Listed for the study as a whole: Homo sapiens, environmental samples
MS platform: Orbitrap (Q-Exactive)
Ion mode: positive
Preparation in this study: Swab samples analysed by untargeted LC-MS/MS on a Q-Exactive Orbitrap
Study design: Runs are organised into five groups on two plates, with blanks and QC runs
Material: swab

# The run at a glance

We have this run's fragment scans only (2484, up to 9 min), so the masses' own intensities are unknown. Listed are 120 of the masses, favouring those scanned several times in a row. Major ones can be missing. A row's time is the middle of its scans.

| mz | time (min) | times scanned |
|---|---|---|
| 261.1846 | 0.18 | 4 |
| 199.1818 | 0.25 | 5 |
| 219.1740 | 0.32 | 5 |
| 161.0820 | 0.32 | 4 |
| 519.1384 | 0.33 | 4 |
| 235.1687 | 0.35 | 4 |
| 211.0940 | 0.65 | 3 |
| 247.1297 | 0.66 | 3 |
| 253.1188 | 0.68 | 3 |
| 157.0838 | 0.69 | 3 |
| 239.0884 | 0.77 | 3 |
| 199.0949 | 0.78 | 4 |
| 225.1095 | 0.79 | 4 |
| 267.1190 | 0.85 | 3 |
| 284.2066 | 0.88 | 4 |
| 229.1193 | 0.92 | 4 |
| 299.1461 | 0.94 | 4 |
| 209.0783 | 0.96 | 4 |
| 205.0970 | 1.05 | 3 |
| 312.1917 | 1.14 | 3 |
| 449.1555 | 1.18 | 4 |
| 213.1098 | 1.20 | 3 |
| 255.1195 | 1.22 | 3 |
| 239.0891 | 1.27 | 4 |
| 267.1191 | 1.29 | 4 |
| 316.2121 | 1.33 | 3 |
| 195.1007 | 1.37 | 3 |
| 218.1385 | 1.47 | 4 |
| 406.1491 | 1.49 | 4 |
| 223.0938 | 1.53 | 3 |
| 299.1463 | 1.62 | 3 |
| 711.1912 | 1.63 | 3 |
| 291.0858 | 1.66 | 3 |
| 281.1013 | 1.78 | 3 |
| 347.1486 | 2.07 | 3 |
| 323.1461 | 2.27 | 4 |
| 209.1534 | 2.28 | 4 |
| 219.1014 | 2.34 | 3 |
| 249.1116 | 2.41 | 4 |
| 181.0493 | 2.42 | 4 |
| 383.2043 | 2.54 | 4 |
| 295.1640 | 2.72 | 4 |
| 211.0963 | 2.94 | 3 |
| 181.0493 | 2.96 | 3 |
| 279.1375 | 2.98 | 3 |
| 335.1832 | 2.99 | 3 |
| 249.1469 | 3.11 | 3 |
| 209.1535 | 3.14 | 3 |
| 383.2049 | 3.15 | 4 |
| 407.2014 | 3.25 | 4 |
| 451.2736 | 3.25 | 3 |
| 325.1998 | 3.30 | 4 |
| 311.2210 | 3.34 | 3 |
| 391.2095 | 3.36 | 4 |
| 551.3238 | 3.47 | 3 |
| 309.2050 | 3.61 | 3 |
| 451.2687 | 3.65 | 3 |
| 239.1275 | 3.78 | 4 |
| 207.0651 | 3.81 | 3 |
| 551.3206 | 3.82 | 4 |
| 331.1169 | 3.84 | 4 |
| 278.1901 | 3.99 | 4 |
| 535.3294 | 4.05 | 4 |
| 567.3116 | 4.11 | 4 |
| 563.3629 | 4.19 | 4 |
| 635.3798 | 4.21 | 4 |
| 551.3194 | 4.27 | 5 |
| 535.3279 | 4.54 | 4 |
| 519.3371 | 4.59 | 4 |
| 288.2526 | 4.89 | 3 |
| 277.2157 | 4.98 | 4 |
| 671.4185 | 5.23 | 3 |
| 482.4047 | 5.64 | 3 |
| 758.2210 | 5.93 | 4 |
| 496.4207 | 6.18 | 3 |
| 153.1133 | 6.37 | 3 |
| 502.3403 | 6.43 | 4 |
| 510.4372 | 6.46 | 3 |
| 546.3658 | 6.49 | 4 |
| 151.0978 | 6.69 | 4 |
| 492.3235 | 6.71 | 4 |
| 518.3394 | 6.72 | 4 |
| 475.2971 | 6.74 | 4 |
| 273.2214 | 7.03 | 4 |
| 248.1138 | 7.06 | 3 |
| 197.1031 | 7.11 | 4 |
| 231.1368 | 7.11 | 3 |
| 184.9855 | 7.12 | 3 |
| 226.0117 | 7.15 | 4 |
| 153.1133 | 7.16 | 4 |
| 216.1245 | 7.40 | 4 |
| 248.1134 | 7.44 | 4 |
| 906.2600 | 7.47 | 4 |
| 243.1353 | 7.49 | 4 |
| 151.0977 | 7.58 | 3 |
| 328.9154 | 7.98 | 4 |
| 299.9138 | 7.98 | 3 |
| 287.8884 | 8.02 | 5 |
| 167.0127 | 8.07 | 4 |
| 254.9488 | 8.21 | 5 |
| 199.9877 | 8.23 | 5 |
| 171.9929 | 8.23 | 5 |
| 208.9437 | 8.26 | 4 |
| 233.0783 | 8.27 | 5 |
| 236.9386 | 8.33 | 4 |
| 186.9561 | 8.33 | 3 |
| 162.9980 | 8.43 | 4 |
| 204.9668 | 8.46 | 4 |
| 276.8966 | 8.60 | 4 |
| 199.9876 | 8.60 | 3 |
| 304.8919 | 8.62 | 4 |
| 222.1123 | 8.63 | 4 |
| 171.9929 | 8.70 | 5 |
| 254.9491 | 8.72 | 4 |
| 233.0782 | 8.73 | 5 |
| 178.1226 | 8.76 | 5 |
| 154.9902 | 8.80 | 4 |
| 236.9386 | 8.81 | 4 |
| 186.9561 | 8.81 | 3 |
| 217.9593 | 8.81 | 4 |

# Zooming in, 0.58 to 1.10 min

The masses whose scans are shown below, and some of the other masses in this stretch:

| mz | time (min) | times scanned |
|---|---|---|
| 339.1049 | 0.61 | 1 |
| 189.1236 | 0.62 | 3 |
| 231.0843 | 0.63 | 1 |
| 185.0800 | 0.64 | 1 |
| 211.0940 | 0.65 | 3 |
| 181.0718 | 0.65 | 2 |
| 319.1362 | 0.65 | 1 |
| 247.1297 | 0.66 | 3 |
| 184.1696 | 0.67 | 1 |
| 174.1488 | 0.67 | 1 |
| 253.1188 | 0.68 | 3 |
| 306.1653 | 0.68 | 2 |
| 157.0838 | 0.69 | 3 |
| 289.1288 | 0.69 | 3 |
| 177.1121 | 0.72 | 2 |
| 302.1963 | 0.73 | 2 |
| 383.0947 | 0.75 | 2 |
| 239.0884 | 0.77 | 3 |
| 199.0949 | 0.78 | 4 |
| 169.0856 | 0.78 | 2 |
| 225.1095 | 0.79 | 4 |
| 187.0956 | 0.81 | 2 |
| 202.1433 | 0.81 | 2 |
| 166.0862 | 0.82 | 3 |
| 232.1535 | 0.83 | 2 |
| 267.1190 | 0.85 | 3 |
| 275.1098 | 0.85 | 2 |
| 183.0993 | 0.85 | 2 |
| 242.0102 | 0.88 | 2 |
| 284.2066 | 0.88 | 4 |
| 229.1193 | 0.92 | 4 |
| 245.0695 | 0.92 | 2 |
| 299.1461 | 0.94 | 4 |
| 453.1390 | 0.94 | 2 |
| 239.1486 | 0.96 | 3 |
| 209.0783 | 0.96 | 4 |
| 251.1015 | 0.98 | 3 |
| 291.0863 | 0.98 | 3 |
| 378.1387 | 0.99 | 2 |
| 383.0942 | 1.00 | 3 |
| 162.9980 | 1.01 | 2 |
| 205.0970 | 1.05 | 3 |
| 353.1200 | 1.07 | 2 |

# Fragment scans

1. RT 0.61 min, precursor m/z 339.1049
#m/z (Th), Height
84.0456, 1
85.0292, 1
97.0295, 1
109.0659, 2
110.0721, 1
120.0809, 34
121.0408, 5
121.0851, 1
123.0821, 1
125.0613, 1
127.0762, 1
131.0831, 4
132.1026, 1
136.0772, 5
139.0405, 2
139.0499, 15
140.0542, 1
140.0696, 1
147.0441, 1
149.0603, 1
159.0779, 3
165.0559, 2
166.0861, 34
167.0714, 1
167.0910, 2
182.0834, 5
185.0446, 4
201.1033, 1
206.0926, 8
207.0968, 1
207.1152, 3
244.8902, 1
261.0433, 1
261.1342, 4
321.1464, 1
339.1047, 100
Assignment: By mass alone: 139.0499 C6H7N2O2+, 120.0809 C8H10N+. Commonly read as 120.0809 (phenylalanine immonium), though other structures fit.

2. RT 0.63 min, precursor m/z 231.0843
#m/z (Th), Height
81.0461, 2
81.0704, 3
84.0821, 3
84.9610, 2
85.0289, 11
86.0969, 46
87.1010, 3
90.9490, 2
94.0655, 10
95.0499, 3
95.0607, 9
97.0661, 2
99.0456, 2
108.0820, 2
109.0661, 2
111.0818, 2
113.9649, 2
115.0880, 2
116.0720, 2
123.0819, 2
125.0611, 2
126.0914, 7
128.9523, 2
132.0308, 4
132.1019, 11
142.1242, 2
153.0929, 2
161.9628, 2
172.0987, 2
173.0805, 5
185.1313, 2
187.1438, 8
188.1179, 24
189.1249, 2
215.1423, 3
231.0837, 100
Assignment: By mass alone: 126.0914 C7H12NO+, 95.0607 C5H7N2+, 94.0655 C6H8N+, 81.0704 C6H9+.

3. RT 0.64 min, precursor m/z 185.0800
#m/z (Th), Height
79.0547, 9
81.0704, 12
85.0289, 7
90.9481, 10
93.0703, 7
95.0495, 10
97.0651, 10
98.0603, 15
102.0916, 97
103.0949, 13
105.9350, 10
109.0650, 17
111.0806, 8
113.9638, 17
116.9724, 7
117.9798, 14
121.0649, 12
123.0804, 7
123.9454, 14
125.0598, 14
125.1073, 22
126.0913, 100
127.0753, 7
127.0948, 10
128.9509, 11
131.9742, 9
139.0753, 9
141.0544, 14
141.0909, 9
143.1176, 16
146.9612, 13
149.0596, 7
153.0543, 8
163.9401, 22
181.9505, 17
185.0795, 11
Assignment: Precursor loses C2H4O2 to 125.0598, CH2O2 + H2O to 121.0649. Composition C9H13O4+; not identified further. This scan alone may not settle the call. Some main peaks are unassigned, so the spectrum may be mixed.

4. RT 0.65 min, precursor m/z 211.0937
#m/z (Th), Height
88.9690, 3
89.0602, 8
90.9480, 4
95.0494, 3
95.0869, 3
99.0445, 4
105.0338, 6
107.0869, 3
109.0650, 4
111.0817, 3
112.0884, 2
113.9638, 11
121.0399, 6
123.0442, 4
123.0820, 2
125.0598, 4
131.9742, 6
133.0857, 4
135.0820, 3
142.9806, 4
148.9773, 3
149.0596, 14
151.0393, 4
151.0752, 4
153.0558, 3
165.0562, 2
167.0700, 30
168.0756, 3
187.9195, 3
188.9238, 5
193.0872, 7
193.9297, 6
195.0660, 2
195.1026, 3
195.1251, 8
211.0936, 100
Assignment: Composition C9H16NaO4+; not identified further. This ion alone may not settle the call.

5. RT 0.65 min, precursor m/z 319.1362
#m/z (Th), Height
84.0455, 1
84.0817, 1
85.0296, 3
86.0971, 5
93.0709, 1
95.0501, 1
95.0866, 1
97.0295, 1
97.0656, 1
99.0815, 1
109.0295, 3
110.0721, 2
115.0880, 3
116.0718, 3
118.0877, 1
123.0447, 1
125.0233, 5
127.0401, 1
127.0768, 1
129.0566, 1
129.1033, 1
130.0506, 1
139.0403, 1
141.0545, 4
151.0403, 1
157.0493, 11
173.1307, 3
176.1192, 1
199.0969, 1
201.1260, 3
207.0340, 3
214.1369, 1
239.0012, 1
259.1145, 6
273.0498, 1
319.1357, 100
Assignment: Precursor loses C2H4O2 to 259.1145. By mass alone: 141.0545 C7H9O3+, 125.0233 C6H5O3+, 86.0971 C5H12N+. Commonly read as 86.0971 (leucine or isoleucine immonium), though other structures fit.

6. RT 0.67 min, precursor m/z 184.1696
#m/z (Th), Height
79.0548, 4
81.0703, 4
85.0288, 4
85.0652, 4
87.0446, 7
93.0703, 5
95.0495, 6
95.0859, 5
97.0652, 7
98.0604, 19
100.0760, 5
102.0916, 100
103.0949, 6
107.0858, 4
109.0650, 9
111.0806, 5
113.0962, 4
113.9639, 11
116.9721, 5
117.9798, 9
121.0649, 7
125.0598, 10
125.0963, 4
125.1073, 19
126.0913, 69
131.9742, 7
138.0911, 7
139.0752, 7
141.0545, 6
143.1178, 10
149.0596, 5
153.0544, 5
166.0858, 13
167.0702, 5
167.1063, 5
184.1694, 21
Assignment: Ion C11H22NO+, likely [M+H]+ of C11H21NO; structure open.

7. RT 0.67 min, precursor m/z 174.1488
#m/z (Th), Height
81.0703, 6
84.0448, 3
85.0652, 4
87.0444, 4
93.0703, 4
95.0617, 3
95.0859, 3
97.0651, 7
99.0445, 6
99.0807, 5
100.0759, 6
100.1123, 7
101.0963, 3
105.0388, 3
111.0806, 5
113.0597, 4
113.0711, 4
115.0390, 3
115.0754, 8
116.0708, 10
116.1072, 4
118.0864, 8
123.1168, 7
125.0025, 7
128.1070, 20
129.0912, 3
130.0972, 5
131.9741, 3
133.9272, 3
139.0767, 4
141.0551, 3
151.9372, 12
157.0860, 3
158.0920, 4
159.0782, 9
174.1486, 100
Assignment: Precursor loses C2H7N to 129.0912, C2H6O to 128.1070, C4H8 to 118.0864, C3H9N to 115.0754. Ion C9H20NO2+, likely [M+H]+ of C9H19NO2; structure open.

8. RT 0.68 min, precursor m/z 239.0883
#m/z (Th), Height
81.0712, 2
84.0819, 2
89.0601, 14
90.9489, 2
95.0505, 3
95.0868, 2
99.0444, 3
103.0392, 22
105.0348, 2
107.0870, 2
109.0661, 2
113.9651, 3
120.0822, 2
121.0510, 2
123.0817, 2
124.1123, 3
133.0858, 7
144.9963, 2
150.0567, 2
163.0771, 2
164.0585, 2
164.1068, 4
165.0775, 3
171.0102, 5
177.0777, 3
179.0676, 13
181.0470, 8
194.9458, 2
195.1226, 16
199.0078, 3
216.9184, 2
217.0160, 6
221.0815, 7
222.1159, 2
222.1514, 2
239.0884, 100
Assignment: Precursor loses C2H4O2 to 179.0676. Ion C10H16NaO5+, likely [M+Na]+ of C10H16O5; structure open. This scan alone may not settle the call.

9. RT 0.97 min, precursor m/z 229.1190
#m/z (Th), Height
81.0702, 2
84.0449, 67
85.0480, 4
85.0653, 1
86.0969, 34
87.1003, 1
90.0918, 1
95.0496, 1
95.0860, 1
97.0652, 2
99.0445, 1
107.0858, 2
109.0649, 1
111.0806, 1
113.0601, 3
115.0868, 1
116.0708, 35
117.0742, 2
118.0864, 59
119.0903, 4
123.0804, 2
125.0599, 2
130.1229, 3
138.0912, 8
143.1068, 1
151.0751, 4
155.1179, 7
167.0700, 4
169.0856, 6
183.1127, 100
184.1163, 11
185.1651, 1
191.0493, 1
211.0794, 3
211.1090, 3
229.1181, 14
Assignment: Precursor loses CH2O2 to 183.1127. Tentative composition C10H17N2O4+. This scan alone may not settle the call.

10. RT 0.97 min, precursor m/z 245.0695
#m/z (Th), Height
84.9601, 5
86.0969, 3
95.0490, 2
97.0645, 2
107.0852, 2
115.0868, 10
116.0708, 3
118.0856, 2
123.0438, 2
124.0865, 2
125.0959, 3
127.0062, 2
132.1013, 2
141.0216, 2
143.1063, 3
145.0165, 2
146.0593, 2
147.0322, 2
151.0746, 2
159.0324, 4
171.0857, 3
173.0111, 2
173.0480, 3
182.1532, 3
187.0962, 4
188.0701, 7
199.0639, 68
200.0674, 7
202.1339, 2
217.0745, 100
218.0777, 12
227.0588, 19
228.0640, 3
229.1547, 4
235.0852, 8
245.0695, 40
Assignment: Likely metal adduct ion.

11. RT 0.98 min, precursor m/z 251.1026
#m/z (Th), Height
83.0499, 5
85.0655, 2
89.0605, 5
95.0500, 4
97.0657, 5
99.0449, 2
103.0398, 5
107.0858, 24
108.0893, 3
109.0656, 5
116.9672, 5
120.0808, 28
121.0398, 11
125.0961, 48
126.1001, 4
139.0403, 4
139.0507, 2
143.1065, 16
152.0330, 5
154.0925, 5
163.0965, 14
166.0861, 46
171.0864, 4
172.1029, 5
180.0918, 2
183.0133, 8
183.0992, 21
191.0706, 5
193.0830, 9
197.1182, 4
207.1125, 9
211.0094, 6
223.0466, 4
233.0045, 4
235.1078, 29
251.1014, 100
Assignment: Precursor loses CO2 to 207.1125. By mass alone: 163.0965 C7H15O4+, 143.1065 C8H15O2+, 120.0808 C8H10N+, 107.0858 C8H11+. Commonly read as 120.0808 (phenylalanine immonium), though other structures fit. Ranked ion formulas (unconfirmed): C12H15N2O4+, score 0.65. Top candidate: [M+H]+ of C12H14N2O4.

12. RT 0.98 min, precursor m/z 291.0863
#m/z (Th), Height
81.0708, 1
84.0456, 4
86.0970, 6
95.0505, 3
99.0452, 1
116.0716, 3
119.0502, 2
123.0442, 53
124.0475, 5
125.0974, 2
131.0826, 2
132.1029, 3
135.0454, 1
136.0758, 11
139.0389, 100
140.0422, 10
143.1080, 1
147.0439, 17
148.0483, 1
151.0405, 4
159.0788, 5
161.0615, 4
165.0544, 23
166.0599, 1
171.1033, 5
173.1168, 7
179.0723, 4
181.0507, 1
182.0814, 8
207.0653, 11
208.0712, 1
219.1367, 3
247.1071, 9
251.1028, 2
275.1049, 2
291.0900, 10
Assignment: Tentatively epicatechin, Oc1cc(O)c2c(c1)OC(c1ccc(O)c(O)c1)C(O)C2 (C15H14O6, [M+H]+). This scan alone may not settle the call.
Chance of each structure for C15H14O6 [M+H]+:
- epicatechin, Oc1cc(O)c2c(c1)OC(c1ccc(O)c(O)c1)C(O)C2 (57%)
- Oc1cc(O)c(CC2OC2c2ccc(O)c(O)c2)c(O)c1 (3%)
- 2-(2,3-dihydroxyphenyl)-3,4-dihydro-2H-chromene-3,5,7-triol, Oc1cc(O)c2c(c1)OC(c1cccc(O)c1O)C(O)C2 (3%)
- not listed (37%)

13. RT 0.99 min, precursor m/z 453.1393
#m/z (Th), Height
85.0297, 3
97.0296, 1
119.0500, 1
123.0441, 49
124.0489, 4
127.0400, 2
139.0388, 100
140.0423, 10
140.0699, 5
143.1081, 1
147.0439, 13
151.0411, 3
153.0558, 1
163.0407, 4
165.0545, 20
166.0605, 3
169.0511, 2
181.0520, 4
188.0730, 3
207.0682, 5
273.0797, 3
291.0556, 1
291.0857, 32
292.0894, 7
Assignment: Precursor loses C6H10O5 to 291.0857. Assigned ions: 139.0388 C7H7O3+, 123.0441 C7H7O2+. [M+H]+ of C21H24O11; a weak lead is Catechin 7-O-glucopyranoside, OCC1OC(Oc2cc(O)c3c(c2)OC(c2ccc(O)c(O)c2)C(O)C3)C(O)C(O)C1O or something close to it. Class: Flavonoids.

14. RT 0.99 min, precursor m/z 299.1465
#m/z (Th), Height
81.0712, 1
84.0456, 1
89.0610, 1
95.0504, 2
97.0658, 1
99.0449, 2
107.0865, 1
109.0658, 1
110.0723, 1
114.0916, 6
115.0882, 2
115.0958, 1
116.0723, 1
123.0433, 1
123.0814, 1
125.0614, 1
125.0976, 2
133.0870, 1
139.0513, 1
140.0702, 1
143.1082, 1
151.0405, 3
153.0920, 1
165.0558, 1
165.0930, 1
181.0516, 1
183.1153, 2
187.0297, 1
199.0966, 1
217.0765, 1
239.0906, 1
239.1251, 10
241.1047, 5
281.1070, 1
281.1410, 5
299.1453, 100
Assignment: Precursor loses C2H4O2 to 239.1251. Tentative composition C13H24NaO6+. This scan alone may not settle the call.

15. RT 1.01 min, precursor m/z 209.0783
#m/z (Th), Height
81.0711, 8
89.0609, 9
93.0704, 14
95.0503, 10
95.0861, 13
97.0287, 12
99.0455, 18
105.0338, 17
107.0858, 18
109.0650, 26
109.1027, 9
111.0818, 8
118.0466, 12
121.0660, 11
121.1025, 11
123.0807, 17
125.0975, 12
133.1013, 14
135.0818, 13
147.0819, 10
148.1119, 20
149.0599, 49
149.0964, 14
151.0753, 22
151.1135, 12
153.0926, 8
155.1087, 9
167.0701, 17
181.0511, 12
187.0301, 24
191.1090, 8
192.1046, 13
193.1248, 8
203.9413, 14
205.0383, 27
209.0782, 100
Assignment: Tentative composition C9H14NaO4+. This scan alone may not settle the call.

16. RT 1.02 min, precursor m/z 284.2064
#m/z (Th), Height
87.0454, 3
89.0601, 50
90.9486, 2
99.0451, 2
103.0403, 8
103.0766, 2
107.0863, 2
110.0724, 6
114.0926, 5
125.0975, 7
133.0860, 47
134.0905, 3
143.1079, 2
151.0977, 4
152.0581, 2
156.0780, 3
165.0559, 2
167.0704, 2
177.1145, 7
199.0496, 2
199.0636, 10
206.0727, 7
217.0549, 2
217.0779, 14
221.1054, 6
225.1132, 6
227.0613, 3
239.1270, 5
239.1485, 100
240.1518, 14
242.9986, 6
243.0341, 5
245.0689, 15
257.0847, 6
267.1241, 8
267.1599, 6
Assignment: Precursor loses C2H7N to 239.1485. Ion C12H30NO6+, likely [M+NH4]+ of C12H26O6; structure open. This scan alone may not settle the call.

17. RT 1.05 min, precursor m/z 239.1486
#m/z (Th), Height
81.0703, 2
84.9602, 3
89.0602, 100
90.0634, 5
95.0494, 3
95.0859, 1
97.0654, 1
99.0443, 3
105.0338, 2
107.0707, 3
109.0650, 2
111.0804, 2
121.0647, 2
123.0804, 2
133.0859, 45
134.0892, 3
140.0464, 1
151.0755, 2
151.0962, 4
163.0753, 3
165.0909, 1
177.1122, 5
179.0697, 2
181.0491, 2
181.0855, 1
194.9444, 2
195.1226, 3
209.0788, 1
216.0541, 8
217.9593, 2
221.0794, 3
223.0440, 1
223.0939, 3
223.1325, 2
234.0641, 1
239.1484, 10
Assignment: Fragments: 177.1122 C8H17O4+, 133.0859 C6H13O3+, 89.0602 C4H9O2+. Tentatively pentaethylene glycol, OCCOCCOCCOCCOCCO (C10H22O6, [M+H]+). Class: Organooxygen compounds.
Chance of each structure for C10H22O6 [M+H]+:
- pentaethylene glycol, OCCOCCOCCOCCOCCO (52%)
- not listed (48%)

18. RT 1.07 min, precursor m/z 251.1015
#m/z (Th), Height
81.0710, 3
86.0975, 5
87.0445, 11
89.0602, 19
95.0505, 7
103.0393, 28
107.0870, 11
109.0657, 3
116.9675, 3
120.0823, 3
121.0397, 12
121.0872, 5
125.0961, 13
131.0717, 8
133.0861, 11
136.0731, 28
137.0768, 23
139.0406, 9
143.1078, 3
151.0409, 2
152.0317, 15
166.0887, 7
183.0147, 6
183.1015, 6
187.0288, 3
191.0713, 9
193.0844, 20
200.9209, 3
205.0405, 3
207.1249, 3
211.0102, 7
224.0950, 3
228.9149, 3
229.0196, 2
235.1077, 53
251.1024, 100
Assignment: By mass alone: 133.0861 C6H13O3+, 103.0393 C4H7O3+, 89.0602 C4H9O2+, 87.0445 C4H7O2+. Commonly read as 133.0861 (polyethylene glycol unit), 89.0602 (polyethylene glycol unit), though other structures fit. Ranked ion formulas (unconfirmed): C12H15N2O4+, score 0.16.

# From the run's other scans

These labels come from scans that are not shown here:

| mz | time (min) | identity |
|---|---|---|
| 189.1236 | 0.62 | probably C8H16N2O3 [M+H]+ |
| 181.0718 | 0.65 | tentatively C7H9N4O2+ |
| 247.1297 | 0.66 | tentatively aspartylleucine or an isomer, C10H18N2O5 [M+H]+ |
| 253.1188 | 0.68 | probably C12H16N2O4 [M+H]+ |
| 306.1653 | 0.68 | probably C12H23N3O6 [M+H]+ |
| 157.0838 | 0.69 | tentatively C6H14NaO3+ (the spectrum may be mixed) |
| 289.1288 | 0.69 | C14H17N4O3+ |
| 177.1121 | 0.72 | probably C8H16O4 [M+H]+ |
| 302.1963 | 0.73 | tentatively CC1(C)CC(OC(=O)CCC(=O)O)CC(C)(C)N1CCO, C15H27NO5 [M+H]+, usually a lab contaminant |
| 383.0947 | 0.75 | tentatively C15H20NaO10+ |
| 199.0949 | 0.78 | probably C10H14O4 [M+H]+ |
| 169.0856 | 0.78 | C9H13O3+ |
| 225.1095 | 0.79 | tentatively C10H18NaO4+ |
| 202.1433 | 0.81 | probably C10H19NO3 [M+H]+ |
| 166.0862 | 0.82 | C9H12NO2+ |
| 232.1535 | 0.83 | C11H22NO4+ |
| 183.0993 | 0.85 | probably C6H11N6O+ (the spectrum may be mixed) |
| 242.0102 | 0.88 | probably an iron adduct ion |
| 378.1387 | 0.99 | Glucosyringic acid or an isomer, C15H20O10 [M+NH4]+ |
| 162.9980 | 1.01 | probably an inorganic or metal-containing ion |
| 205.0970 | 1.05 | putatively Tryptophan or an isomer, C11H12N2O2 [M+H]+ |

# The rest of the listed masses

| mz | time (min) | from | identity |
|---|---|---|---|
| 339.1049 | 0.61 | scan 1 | unlabelled |
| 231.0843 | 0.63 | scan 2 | unlabelled |
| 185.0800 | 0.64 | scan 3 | probably C9H13O4+ (the spectrum may be mixed) |
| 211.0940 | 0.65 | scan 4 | probably C9H16NaO4+ |
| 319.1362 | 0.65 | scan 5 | unlabelled |
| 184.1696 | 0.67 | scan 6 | probably C11H21NO [M+H]+ |
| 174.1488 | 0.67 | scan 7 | probably C9H19NO2 [M+H]+ |
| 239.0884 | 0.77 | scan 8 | probably C10H16O5 [M+Na]+ |
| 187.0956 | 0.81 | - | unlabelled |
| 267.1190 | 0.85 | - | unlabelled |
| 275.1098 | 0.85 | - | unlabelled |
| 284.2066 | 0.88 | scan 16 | probably C12H26O6 [M+NH4]+ |
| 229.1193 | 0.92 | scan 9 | tentatively C10H17N2O4+ |
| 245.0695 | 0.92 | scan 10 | probably a metal adduct ion |
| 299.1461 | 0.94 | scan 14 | tentatively C13H24NaO6+ |
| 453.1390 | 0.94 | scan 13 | tentatively Catechin 7-O-glucopyranoside or an isomer, C21H24O11 [M+H]+ |
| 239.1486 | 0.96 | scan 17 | tentatively pentaethylene glycol, C10H22O6 [M+H]+, usually a lab contaminant |
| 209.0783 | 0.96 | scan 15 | tentatively C9H14NaO4+ |
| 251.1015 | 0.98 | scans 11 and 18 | unlabelled |
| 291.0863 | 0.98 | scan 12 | tentatively epicatechin, C15H14O6 [M+H]+ |
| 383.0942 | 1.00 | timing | probably [M+Na]+ of the molecule that gives 378.1387 (Glucosyringic acid or an isomer) |
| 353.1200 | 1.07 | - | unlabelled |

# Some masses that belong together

- At 0.99 min, 2 masses probably come from one molecule, Glucosyringic acid or an isomer (C15H20O10): 378.1387 [M+NH4]+ and 383.0942 [M+Na]+.